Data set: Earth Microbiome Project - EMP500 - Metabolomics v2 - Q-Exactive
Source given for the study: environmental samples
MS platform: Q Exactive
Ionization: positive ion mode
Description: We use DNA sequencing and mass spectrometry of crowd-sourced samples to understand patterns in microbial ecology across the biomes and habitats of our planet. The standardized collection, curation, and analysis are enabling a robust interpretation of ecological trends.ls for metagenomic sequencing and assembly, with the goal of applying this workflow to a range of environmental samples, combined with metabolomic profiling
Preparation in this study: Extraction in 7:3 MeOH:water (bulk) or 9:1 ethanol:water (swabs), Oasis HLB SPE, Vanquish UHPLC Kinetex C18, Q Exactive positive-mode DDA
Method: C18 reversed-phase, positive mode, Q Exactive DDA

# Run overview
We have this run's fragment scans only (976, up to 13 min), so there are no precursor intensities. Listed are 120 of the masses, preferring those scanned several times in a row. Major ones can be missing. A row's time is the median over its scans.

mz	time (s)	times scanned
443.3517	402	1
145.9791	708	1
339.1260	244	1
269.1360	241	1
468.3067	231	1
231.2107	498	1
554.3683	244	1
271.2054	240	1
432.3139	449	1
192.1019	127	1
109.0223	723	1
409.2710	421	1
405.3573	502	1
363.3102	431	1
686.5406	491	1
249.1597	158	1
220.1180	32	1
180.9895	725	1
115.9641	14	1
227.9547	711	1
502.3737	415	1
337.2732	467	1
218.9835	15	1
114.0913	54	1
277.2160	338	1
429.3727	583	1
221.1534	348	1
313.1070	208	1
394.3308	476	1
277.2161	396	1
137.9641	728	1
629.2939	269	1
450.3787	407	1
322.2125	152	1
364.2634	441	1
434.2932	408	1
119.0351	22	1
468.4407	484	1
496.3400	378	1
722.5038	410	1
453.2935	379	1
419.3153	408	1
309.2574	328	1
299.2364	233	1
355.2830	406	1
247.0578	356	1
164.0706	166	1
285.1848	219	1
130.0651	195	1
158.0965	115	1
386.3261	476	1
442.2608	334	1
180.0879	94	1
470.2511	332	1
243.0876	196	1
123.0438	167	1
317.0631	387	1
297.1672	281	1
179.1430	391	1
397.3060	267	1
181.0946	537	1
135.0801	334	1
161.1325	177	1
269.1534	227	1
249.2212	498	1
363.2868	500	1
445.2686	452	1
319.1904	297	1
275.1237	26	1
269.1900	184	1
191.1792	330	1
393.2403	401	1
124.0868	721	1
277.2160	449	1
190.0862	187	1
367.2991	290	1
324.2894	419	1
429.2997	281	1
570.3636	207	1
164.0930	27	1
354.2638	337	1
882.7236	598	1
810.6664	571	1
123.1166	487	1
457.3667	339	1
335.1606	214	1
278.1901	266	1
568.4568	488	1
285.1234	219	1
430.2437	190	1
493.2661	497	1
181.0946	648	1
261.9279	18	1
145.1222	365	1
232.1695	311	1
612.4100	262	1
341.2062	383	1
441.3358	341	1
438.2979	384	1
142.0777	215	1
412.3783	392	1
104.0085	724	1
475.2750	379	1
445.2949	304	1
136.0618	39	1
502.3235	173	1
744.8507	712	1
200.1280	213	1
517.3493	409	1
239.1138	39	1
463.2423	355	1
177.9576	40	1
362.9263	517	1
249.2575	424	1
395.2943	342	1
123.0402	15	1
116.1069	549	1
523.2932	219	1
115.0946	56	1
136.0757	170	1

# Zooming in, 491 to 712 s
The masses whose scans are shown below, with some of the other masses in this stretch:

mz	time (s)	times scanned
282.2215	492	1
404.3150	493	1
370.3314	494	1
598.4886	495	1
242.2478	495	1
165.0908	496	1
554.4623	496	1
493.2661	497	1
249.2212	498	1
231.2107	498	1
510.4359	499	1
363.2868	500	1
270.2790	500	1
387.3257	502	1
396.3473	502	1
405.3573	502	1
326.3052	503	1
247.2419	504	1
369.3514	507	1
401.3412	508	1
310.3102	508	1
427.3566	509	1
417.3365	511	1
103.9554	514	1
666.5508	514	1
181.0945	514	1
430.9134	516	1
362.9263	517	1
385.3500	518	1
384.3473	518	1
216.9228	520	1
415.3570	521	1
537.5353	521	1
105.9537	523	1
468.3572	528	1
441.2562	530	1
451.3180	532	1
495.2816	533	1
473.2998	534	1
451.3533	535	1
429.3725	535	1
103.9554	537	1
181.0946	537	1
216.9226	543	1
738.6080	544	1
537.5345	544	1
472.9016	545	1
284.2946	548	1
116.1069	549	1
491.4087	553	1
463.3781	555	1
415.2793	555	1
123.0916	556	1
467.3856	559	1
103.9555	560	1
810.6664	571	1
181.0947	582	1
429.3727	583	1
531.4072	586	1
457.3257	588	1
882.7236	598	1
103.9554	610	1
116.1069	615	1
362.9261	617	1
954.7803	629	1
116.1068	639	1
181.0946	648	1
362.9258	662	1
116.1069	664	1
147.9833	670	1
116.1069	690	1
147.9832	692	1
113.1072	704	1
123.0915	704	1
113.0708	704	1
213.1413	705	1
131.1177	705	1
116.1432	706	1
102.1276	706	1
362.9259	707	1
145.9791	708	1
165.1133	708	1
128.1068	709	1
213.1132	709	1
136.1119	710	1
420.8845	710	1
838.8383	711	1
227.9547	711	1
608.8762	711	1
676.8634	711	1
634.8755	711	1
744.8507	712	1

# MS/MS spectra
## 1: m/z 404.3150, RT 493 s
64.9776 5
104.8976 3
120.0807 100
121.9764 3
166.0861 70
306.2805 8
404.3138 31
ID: [M+H]+ of C25H41NO3; a weak lead is Phe-C16:0, CCCCCCCCCCCCCCCC(=O)NC(Cc1ccccc1)C(=O)O or something close to it.
Peaks:
- 120.0807: C8H10N+
- 166.0861: C9H12NO2+
- 404.3138: precursor

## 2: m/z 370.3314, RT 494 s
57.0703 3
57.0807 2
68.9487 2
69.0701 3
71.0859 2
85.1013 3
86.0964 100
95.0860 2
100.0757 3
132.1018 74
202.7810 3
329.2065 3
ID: C22H44NO3+; most likely C22H43NO3 as [M+H]+. No structure assigned. Class: Carboxylic acids and derivatives.
Peaks:
- 86.0964: C5H12N+
- 132.1018: C6H14NO2+

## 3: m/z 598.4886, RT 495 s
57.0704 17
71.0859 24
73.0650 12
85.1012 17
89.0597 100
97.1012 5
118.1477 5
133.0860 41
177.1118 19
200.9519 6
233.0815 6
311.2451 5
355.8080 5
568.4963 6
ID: C31H68NO9+; most likely C31H64O9 as [M+NH4]+. No structure assigned.
Peaks:
- 57.0704: C4H9+
- 71.0859: C5H11+
- 73.0650: C4H9O+
- 85.1012: C6H13+
- 97.1012: C7H13+

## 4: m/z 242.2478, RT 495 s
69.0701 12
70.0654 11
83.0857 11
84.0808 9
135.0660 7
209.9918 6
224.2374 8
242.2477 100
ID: C15H32NO+; most likely C15H31NO as [M+H]+. No structure assigned.
Peaks:
- 69.0701: C5H9+
- 70.0654: C4H8N+
- 83.0857: C6H11+
- 84.0808: C5H10N+
- 224.2374: C15H30N+ (loss of H2O)
- 242.2477: precursor

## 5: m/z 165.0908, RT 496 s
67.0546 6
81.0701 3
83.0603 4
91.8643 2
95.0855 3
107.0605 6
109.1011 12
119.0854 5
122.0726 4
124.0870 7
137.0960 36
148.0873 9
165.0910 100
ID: C10H13O2+; most likely C10H12O2 as [M+H]+. No structure assigned.
Chance of each structure for C10H12O2 [M+H]+:
- Duroquinone, CC1=C(C)C(=O)C(C)=C(C)C1=O, p=38%
- CC1=C2CCC(C)C=C2OC1=O, p=4%
- something else, p=58%
Peaks:
- 67.0546: C5H7+ (loss of C5H6O2)
- 81.0701: C6H9+ (loss of C4H4O2)
- 95.0855: C7H11+ (loss of C3H2O2)
- 109.1011: C8H13+ (loss of C2O2)
- 119.0854: C9H11+ (loss of CH2O2)
- 122.0726: C8H10O+•
- 137.0960: C9H13O+ (loss of CO)
- 148.0873: C10H12O+•
- 165.0910: precursor

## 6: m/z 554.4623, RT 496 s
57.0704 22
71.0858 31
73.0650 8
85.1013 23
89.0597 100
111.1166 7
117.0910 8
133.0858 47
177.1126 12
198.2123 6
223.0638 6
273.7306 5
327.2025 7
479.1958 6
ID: C29H64NO8+; most likely C29H60O8 as [M+NH4]+. No structure assigned. Class: Organooxygen compounds.
Peaks:
- 57.0704: C4H9+
- 71.0858: C5H11+
- 73.0650: C4H9O+
- 85.1013: C6H13+
- 111.1166: C8H15+
- 117.0910: C6H13O2+

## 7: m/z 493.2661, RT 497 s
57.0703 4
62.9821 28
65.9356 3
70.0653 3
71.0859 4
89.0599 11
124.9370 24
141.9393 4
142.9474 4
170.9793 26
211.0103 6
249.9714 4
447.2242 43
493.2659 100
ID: Mass differences fit C2H6O to 447.2242. By mass alone: 89.0599 C4H9O2+, 71.0859 C5H11+, 70.0653 C4H8N+, 57.0703 C4H9+.

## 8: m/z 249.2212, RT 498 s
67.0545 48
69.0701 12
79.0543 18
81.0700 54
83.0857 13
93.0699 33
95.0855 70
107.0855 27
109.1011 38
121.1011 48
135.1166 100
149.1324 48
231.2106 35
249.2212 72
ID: Composition C17H29O+; not identified further.
Peaks:
- 67.0545: C5H7+
- 69.0701: C5H9+
- 79.0543: C6H7+
- 81.0700: C6H9+
- 83.0857: C6H11+
- 93.0699: C7H9+
- 95.0855: C7H11+
- 107.0855: C8H11+
- 109.1011: C8H13+
- 121.1011: C9H13+
- 135.1166: C10H15+
- 149.1324: C11H17+
- 231.2106: C17H27+ (loss of H2O)
- 249.2212: precursor

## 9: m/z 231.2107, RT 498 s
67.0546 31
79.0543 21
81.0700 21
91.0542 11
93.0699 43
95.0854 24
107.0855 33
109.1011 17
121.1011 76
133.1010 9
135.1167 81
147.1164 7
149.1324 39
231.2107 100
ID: Composition C17H27+; not identified further.
Peaks:
- 67.0546: C5H7+
- 79.0543: C6H7+
- 81.0700: C6H9+
- 91.0542: C7H7+
- 93.0699: C7H9+
- 95.0854: C7H11+
- 107.0855: C8H11+
- 109.1011: C8H13+
- 121.1011: C9H13+
- 133.1010: C10H13+ (loss of C7H14)
- 135.1167: C10H15+ (loss of C7H12)
- 147.1164: C11H15+ (loss of C6H12)
- 149.1324: C11H17+ (loss of C6H10)
- 231.2107: precursor

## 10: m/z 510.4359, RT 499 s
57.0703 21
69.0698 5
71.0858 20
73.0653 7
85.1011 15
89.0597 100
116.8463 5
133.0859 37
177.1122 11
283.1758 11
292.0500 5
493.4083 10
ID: [M+NH4]+ of C27H56O7; a weak lead is CCCCCCCCCCCCCCCOCCOCCOCCOCCOCCOCCO or something close to it. Class: Organooxygen compounds.
Chance of each structure for C27H56O7 [M+NH4]+:
- CCCCCCCCCCCCCCCOCCOCCOCCOCCOCCOCCO, p=35%
- something else, p=65%
Peaks:
- 57.0703: C4H9+
- 69.0698: C5H9+
- 71.0858: C5H11+
- 73.0653: C4H9O+
- 85.1011: C6H13+
- 283.1758: C12H27O7+
- 493.4083: C27H57O7+ (loss of NH3)

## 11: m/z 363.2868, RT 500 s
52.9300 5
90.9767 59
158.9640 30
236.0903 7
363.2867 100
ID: Composition C21H40NaO3+; not identified further. This ion alone may not settle the call.

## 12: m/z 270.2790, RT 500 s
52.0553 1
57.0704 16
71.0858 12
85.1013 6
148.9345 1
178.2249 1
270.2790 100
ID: Composition C17H36NO+; not identified further.
Peaks:
- 57.0704: C4H9+
- 71.0858: C5H11+
- 85.1013: C6H13+
- 270.2790: precursor

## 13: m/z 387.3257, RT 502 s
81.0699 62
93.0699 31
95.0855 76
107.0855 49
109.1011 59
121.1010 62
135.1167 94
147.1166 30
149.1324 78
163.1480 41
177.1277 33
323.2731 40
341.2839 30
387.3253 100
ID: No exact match. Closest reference: Lithocholic acid, CC(CCC(=O)O)C1CCC2C3CCC4CC(O)CCC4(C)C3CCC12C ([M+H-H2O]+ 359.2945), shifted by +28.0313 (+C2H4). That gives C26H43O2+.
Peaks:
- 81.0699: C6H9+
- 93.0699: C7H9+
- 95.0855: C7H11+
- 107.0855: C8H11+
- 109.1011: C8H13+
- 121.1010: C9H13+
- 135.1167: C10H15+
- 147.1166: C11H15+
- 149.1324: C11H17+
- 163.1480: C12H19+
- 177.1277: C12H17O+
- 323.2731: C24H35+
- 387.3253: precursor

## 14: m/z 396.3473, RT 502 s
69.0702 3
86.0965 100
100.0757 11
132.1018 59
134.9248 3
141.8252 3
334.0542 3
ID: C24H46NO3+; most likely C24H45NO3 as [M+H]+. No structure assigned.
Peaks:
- 86.0965: C5H12N+
- 100.0757: C5H10NO+
- 132.1018: C6H14NO2+

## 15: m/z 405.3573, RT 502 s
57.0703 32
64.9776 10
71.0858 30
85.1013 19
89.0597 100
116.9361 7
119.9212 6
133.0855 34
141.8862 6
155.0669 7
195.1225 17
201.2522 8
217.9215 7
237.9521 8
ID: C23H49O5+; most likely C23H48O5 as [M+H]+. No structure assigned.
Peaks:
- 57.0703: C4H9+
- 71.0858: C5H11+
- 85.1013: C6H13+
- 195.1225: C8H19O5+

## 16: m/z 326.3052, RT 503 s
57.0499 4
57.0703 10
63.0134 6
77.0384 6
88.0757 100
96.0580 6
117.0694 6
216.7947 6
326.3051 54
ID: Composition C20H40NO2+; not identified further.
Chance of each structure:
- 1-morpholin-4-ylhexadecan-1-one, CCCCCCCCCCCCCCCC(=O)N1CCOCC1 as [M+H]+, p=16%
- N,N-bis(2-hydroxyethyl)hexadecanamide, CCCCCCCCCCCCCCCC(=O)N(CCO)CCO as [M+H-H2O]+, p=6%
- 16-morpholin-4-ylhexadecan-2-one, CC(=O)CCCCCCCCCCCCCCN1CCOCC1 as [M+H]+, p=3%
- something else, p=75%
Peaks:
- 57.0703: C4H9+
- 77.0384: C6H5+
- 88.0757: C4H10NO+
- 117.0694: C9H9+
- 326.3051: precursor

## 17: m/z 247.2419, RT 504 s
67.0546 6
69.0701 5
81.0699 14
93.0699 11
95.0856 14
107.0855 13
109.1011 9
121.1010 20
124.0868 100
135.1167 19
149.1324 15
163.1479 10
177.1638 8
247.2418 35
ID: Composition C18H31+; not identified further.
Chance of each structure:
- octadeca-7,9,12-trien-6-ol, CCCCCC=CCC=CC=CC(O)CCCCC as [M+H-H2O]+, p=16%
- octadeca-9,12,15-trien-8-ol, CCC=CCC=CCC=CC(O)CCCCCCC as [M+H-H2O]+, p=8%
- octadeca-3,6,9,12-tetraene, CCC=CCC=CCC=CCC=CCCCCC as [M+H]+, p=6%
- something else, p=70%
Peaks:
- 67.0546: C5H7+
- 69.0701: C5H9+
- 81.0699: C6H9+
- 93.0699: C7H9+
- 95.0856: C7H11+
- 107.0855: C8H11+
- 109.1011: C8H13+
- 121.1010: C9H13+
- 135.1167: C10H15+
- 149.1324: C11H17+ (loss of C7H14)
- 163.1479: C12H19+ (loss of C6H12)
- 177.1638: C13H21+ (loss of C5H10)
- 247.2418: precursor

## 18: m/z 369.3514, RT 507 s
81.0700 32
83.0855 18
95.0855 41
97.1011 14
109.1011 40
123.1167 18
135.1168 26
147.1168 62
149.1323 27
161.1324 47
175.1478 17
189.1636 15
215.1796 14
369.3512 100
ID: Composition C27H45+; not identified further.
Peaks:
- 81.0700: C6H9+
- 83.0855: C6H11+
- 95.0855: C7H11+
- 97.1011: C7H13+
- 109.1011: C8H13+
- 123.1167: C9H15+
- 135.1168: C10H15+
- 147.1168: C11H15+
- 149.1323: C11H17+
- 161.1324: C12H17+
- 175.1478: C13H19+
- 189.1636: C14H21+
- 215.1796: C16H23+
- 369.3512: precursor

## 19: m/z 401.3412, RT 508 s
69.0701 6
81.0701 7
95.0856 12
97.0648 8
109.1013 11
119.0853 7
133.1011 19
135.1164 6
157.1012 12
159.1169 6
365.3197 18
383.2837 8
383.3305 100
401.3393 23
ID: Composition C27H45O2+; not identified further.
Peaks:
- 69.0701: C5H9+
- 81.0701: C6H9+
- 95.0856: C7H11+
- 97.0648: C6H9O+
- 109.1013: C8H13+
- 119.0853: C9H11+
- 133.1011: C10H13+
- 135.1164: C10H15+
- 157.1012: C12H13+
- 159.1169: C12H15+
- 365.3197: C27H41+ (loss of 2 H2O)
- 383.3305: C27H43O+ (loss of H2O)
- 401.3393: precursor

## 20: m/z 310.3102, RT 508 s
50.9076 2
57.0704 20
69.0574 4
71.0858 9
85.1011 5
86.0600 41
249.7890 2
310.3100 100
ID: Composition C20H40NO+; not identified further.
Peaks:
- 57.0704: C4H9+
- 71.0858: C5H11+
- 85.1011: C6H13+
- 86.0600: C4H8NO+
- 310.3100: precursor

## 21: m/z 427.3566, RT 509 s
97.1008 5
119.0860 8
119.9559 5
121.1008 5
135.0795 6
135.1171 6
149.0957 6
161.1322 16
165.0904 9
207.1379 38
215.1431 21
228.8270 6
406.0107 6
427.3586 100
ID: Best ion formula, uncertain: C29H47O2+.
Chance of each structure:
- C=C(C)CCCC(C)C1CCC2C3CC=C4CC(OC(C)=O)CCC4(C)C3CCC12C as [M+H]+, p=10%
- CC(=O)OC1CCC2(C)C(=CCC3C2CCC2(C)C(C(C)=CCCC(C)C)CCC32)C1 as [M+H]+, p=7%
- 3b-acetoxycholest-5,24-diene, CC(=O)OC1CCC2(C)C(=CCC3C2CCC2(C)C(C(C)CCC=C(C)C)CCC32)C1 as [M+H]+, p=5%
- C=C(CCCCC(C)C)C1CCC2C3CC=C4CC(OC=O)CCC4(C)C3CCC12C as [M+H]+, p=4%
- 24-hydroperoxy-24-vinylcholesterol, C=CC(CCC(C)C1CCC2C3CC=C4CC(O)CCC4(C)C3CCC12C)(OO)C(C)C as [M+H-H2O]+, p=3%
- something else, p=71%
Peaks:
- 97.1008: C7H13+
- 119.0860: C9H11+
- 121.1008: C9H13+
- 135.0795: C9H11O+
- 135.1171: C10H15+
- 149.0957: C10H13O+
- 161.1322: C12H17+
- 165.0904: C10H13O2+
- 207.1379: C13H19O2+
- 215.1431: C15H19O+
- 427.3586: precursor

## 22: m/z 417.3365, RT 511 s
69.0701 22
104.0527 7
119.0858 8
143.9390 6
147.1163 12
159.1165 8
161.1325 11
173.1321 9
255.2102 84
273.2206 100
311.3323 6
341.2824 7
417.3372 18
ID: C27H44O3, seen as [M+H]+. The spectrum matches Tigogenin, CC1CCC2(OC1)OC1CC3C4CCC5CC(O)CCC5(C)C4CCC3(C)C1C2C (MSI level 2).
Peaks:
- 69.0701: C5H9+
- 147.1163: C11H15+
- 159.1165: C12H15+
- 161.1325: C12H17+
- 173.1321: C13H17+
- 255.2102: C19H27+
- 273.2206: C19H29O+
- 417.3372: precursor

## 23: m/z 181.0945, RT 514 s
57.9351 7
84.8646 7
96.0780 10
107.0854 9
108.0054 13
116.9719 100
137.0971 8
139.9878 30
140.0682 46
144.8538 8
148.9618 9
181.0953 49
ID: Best ion formula, uncertain: C7H14N2NaO2+. Some main peaks are unassigned, so the spectrum may be mixed.

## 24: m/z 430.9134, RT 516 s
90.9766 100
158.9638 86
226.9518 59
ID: Likely salt cluster ion.

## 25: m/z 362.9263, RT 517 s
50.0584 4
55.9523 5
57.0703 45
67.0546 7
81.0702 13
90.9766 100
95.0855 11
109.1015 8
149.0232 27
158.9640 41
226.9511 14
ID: Likely salt cluster ion.

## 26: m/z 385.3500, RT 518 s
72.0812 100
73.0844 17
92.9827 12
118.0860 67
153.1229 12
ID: Best ion formula, uncertain: C23H46NO3+. The selected precursor is its M+1 isotope peak.

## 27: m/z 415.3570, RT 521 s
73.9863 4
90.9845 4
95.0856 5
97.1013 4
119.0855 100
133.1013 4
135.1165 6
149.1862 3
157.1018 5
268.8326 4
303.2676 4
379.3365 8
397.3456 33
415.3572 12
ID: Composition C28H47O2+; not identified further.
Chance of each structure for C28H46O2 [M+H]+:
- C=C1C(=CC=C2CCCC3(C)C2CCC3C(C)CCC(C)C(C)C)CC(O)CC1O, p=10%
- CCC(CCCC1CCC2C3C(=O)C=C4CC(O)CCC4(C)C3CCC12C)C(C)C, p=6%
- CC(CCCC(C)(C)C)C1CCC2C3C(=O)C=C4CC(O)CCC4(C)C3CCC12C, p=6%
- 7-Ketocampesterol, CC(C)C(C)CCC(C)C1CCC2C3C(=O)C=C4CC(O)CCC4(C)C3CCC12C, p=3%
- something else, p=75%
Peaks:
- 95.0856: C7H11+
- 119.0855: C9H11+
- 135.1165: C10H15+
- 157.1018: C12H13+
- 303.2676: C21H35O+
- 379.3365: C28H43+ (loss of 2 H2O)
- 397.3456: C28H45O+ (loss of H2O)
- 415.3572: precursor

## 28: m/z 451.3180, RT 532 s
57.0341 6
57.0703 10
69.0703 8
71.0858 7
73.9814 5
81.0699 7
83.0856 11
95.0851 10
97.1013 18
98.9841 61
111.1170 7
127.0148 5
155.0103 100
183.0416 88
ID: Probably LPA O-20:1, C23H47O6P, as [M+H]+.
Peaks:
- 57.0341: C3H5O+
- 57.0703: C4H9+
- 69.0703: C5H9+
- 71.0858: C5H11+
- 81.0699: C6H9+
- 83.0856: C6H11+
- 95.0851: C7H11+
- 97.1013: C7H13+
- 98.9841: H4O4P+
- 111.1170: C8H15+
- 127.0148: C2H8O4P+
- 155.0103: C3H8O5P+
- 183.0416: C5H12O5P+

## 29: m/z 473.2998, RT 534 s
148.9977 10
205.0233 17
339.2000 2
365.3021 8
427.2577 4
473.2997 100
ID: Comes out with scan 28, and together they fit one molecule, C23H47O6P, as [M+H]+ there and [M+Na]+ here. The ion is then C23H47NaO6P+.
Peaks:
- 148.9977: C2H7NaO4P+
- 205.0233: C5H11NaO5P+
- 365.3021: C21H42NaO3+
- 427.2577: C21H41NaO5P+ (loss of C2H6O)
- 473.2997: precursor

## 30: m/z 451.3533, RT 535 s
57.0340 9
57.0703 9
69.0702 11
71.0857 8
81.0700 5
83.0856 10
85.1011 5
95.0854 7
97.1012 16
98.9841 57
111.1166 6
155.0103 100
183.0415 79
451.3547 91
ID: Composition C29H48NaO2+; not identified further. This ion alone may not settle the call.
Peaks:
- 57.0340: C3H5O+
- 57.0703: C4H9+
- 69.0702: C5H9+
- 71.0857: C5H11+
- 81.0700: C6H9+
- 83.0856: C6H11+
- 85.1011: C6H13+
- 95.0854: C7H11+
- 97.1012: C7H13+
- 111.1166: C8H15+
- 183.0415: C10H8NaO2+
- 451.3547: precursor

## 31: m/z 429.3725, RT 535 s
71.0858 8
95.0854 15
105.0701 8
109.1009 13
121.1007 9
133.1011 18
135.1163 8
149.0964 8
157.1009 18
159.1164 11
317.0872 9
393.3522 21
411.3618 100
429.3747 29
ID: C29H49O2+; most likely C29H48O2 as [M+H]+. No structure assigned.
Chance of each structure for C29H48O2 [M+H]+:
- 6alpha-hydroxystigmast-4-en-3-one, CCC(CCC(C)C1CCC2C3CC(O)C4=CC(=O)CCC4(C)C3CCC12C)C(C)C, p=6%
- CCC(CCC(C)C1CCC2C3C(=O)C=C4CC(O)CCC4(C)C3CCC12C)C(C)C, p=6%
- something else, p=88%
Peaks:
- 71.0858: C5H11+
- 95.0854: C7H11+
- 105.0701: C8H9+
- 109.1009: C8H13+
- 121.1007: C9H13+
- 133.1011: C10H13+
- 135.1163: C10H15+
- 149.0964: C10H13O+
- 157.1009: C12H13+
- 159.1164: C12H15+
- 393.3522: C29H45+ (loss of 2 H2O)
- 411.3618: C29H47O+ (loss of H2O)
- 429.3747: precursor

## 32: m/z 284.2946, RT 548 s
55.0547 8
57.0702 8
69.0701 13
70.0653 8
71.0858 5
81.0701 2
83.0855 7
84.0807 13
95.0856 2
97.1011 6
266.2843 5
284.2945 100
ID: C18H38NO+; most likely C18H37NO as [M+H]+. No structure assigned.
Chance of each structure for C18H37NO [M+H]+:
- N-octadecylidenehydroxylamine, CCCCCCCCCCCCCCCCCC=NO, p=18%
- something else, p=82%
Peaks:
- 55.0547: C4H7+
- 57.0702: C4H9+
- 69.0701: C5H9+
- 70.0653: C4H8N+
- 71.0858: C5H11+
- 81.0701: C6H9+
- 83.0855: C6H11+
- 84.0807: C5H10N+
- 95.0856: C7H11+
- 97.1011: C7H13+
- 266.2843: C18H36N+ (loss of H2O)
- 284.2945: precursor

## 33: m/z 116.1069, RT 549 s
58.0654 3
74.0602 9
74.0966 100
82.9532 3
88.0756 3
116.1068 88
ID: Composition C6H14NO+; not identified further.
Peaks:
- 74.0602: C3H8NO+ (loss of C3H6)
- 74.0966: C4H12N+ (loss of C2H2O)
- 116.1068: precursor

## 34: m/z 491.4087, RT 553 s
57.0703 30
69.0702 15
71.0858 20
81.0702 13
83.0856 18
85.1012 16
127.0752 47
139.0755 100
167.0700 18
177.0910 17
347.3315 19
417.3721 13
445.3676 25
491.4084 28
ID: Composition C31H55O4+; not identified further.
Peaks:
- 57.0703: C4H9+
- 69.0702: C5H9+
- 71.0858: C5H11+
- 81.0702: C6H9+
- 83.0856: C6H11+
- 85.1012: C6H13+
- 127.0752: C7H11O2+
- 139.0755: C8H11O2+
- 167.0700: C9H11O3+
- 177.0910: C11H13O2+
- 347.3315: C24H43O+
- 417.3721: C28H49O2+ (loss of C3H6O2)
- 445.3676: C29H49O3+ (loss of C2H6O)
- 491.4084: precursor

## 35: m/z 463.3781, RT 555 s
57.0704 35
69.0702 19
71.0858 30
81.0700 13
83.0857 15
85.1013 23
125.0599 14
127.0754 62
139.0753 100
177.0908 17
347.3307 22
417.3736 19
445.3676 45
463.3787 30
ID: Composition C29H51O4+; not identified further.
Peaks:
- 57.0704: C4H9+
- 69.0702: C5H9+
- 71.0858: C5H11+
- 81.0700: C6H9+
- 83.0857: C6H11+
- 85.1013: C6H13+
- 125.0599: C7H9O2+
- 127.0754: C7H11O2+
- 139.0753: C8H11O2+
- 177.0908: C11H13O2+
- 347.3307: C24H43O+
- 417.3736: C28H49O2+ (loss of CH2O2)
- 445.3676: C29H49O3+ (loss of H2O)
- 463.3787: precursor

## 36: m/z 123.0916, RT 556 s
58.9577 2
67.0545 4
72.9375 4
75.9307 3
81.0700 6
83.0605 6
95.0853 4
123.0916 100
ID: Composition C7H11N2+; not identified further.
Peaks:
- 67.0545: C5H7+ (loss of C2H4N2)
- 81.0700: C6H9+ (loss of CH2N2)
- 83.0605: C4H7N2+ (loss of C3H4)
- 123.0916: precursor

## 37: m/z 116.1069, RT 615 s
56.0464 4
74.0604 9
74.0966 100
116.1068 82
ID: Composition C6H14NO+; not identified further. Class: Carboxylic acids and derivatives.
Peaks:
- 74.0604: C3H8NO+ (loss of C3H6)
- 74.0966: C4H12N+ (loss of C2H2O)
- 116.1068: precursor

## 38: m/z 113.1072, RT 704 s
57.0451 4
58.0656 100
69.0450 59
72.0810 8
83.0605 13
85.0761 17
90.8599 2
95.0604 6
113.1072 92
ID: C6H13N2+; most likely C6H12N2 as [M+H]+. No structure assigned. Class: Organonitrogen compounds.
Chance of each structure for C6H13N2 [M]+:
- cyanomethyl-ethyl-dimethylazanium, CC[N+](C)(C)CC#N, p=15%
- something else, p=85%
Peaks:
- 57.0451: C2H5N2+ (loss of C4H8)
- 58.0656: C3H8N+ (loss of C3H5N)
- 69.0450: C3H5N2+ (loss of C3H8)
- 72.0810: C4H10N+ (loss of C2H3N)
- 83.0605: C4H7N2+ (loss of C2H6)
- 85.0761: C4H9N2+ (loss of C2H4)
- 113.1072: precursor

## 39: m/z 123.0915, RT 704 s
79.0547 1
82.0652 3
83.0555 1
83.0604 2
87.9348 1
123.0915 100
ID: Composition C7H11N2+; not identified further.
Peaks:
- 79.0547: C6H7+ (loss of CH4N2)
- 82.0652: C5H8N+ (loss of C2H3N)
- 83.0604: C4H7N2+ (loss of C3H4)
- 123.0915: precursor

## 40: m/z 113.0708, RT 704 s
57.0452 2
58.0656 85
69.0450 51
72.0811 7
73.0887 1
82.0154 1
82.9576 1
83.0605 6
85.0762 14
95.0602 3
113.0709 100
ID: Composition C5H9N2O+; not identified further.
Peaks:
- 58.0656: C3H8N+ (loss of C2HNO)
- 69.0450: C3H5N2+ (loss of C2H4O)
- 83.0605: C4H7N2+ (loss of CH2O)
- 85.0762: C4H9N2+ (loss of CO)
- 113.0709: precursor

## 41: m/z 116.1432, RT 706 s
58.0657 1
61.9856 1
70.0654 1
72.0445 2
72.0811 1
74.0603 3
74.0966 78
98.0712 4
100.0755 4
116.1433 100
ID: C7H18N+; most likely C7H17N as [M+H]+. No structure assigned. Class: Organonitrogen compounds.
Peaks:
- 74.0966: C4H12N+ (loss of C3H6)
- 116.1433: precursor

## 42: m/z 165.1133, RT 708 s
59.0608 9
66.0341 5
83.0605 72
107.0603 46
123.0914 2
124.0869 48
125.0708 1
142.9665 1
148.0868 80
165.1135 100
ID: Composition C8H13N4+; not identified further.
Peaks:
- 59.0608: C2H7N2+
- 66.0341: C4H4N+ (loss of C4H9N3)
- 83.0605: C4H7N2+ (loss of C4H6N2)
- 107.0603: C6H7N2+ (loss of C2H6N2)
- 124.0869: C6H10N3+ (loss of C2H3N)
- 148.0868: C8H10N3+ (loss of NH3)
- 165.1135: precursor

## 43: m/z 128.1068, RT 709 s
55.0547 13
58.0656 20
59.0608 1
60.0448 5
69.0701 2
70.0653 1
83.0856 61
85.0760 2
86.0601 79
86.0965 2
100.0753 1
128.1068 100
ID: Composition C7H14NO+; not identified further.
Peaks:
- 55.0547: C4H7+ (loss of C3H7NO)
- 58.0656: C3H8N+ (loss of C4H6O)
- 60.0448: C2H6NO+ (loss of C5H8)
- 83.0856: C6H11+ (loss of CH3NO)
- 86.0601: C4H8NO+ (loss of C3H6)
- 128.1068: precursor

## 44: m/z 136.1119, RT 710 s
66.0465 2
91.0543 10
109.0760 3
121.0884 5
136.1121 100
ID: Composition C9H14N+; not identified further.
Peaks:
- 91.0543: C7H7+ (loss of C2H7N)
- 121.0884: C8H11N+•
- 136.1121: precursor

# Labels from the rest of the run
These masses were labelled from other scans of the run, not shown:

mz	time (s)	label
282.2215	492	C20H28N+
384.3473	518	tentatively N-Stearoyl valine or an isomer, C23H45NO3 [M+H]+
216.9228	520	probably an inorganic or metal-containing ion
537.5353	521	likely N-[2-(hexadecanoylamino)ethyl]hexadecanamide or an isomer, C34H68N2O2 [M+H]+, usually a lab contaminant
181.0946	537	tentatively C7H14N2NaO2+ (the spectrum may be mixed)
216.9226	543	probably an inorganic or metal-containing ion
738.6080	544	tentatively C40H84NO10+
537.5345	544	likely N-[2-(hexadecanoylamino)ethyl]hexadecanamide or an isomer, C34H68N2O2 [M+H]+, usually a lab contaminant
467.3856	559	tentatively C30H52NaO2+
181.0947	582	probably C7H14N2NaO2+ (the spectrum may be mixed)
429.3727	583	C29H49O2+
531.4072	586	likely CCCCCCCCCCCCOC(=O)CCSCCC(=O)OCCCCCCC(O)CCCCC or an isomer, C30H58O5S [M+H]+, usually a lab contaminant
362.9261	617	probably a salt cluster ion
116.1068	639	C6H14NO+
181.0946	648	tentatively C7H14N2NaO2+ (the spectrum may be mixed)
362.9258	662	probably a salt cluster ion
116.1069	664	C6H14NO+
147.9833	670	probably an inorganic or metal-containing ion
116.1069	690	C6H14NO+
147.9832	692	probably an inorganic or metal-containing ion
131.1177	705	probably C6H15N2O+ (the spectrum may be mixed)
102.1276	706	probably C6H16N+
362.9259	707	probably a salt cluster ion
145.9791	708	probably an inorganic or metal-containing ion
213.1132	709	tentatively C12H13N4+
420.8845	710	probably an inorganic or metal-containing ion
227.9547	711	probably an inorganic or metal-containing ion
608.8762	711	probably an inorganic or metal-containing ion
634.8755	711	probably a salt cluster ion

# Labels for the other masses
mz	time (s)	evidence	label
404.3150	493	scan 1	tentatively Phe-C16:0 or an isomer, C25H41NO3 [M+H]+
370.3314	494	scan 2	probably C22H43NO3 [M+H]+
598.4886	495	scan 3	probably C31H64O9 [M+NH4]+
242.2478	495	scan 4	probably C15H31NO [M+H]+
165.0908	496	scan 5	probably C10H12O2 [M+H]+
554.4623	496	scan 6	probably C29H60O8 [M+NH4]+
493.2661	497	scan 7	unassigned
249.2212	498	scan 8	C17H29O+
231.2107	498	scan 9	C17H27+
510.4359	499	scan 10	tentatively CCCCCCCCCCCCCCCOCCOCCOCCOCCOCCOCCO or an isomer, C27H56O7 [M+NH4]+, usually a lab contaminant
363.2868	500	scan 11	probably C21H40NaO3+
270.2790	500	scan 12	C17H36NO+
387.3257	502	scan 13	C26H43O2+
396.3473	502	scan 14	probably C24H45NO3 [M+H]+
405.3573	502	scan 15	probably C23H48O5 [M+H]+
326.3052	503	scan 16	C20H40NO2+
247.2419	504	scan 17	C18H31+
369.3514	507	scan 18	C27H45+
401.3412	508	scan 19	C27H45O2+
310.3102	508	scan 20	C20H40NO+
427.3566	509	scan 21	tentatively C29H47O2+
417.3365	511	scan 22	putatively Tigogenin, C27H44O3 [M+H]+
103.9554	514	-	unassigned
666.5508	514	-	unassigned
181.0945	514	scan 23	tentatively C7H14N2NaO2+ (the spectrum may be mixed)
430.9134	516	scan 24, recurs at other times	probably a salt cluster ion (perhaps background, or a peak's tail)
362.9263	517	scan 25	probably a salt cluster ion
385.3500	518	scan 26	perhaps an isotope peak of C23H46NO3+
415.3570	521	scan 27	C28H47O2+
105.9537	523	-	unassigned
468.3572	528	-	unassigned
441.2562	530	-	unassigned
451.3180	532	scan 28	likely LPA O-20:1, C23H47O6P [M+H]+
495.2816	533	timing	probably [M+2Na-H]+ of the molecule that gives 451.3180 (likely LPA O-20:1)
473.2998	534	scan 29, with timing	probably [M+Na]+ of the molecule that gives 451.3180 (likely LPA O-20:1)
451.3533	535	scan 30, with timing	probably [M+Na]+ of the molecule that gives 429.3725 (C29H48O2)
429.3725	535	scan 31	probably C29H48O2 [M+H]+
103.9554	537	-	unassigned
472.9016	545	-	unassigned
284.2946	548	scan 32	probably C18H37NO [M+H]+
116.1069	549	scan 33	C6H14NO+
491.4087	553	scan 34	C31H55O4+
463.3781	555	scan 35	C29H51O4+
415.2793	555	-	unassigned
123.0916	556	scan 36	C7H11N2+
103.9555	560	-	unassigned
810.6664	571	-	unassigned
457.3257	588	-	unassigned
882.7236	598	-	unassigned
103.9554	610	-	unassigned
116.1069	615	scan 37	C6H14NO+
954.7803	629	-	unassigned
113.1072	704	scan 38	probably C6H12N2 [M+H]+
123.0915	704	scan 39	C7H11N2+
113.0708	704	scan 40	C5H9N2O+
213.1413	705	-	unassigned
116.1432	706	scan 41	probably C7H17N [M+H]+
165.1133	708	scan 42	C8H13N4+
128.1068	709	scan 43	C7H14NO+
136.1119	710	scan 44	C9H14N+
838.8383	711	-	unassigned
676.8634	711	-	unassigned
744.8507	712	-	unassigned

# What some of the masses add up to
- At 532 s, 3 masses probably come from one molecule, likely LPA O-20:1 (C23H47O6P): 451.3180 [M+H]+, 473.2998 [M+Na]+ and 495.2816 [M+2Na-H]+.
- At 535 s, 2 masses probably come from one molecule, C29H48O2: 429.3725 [M+H]+ and 451.3533 [M+Na]+.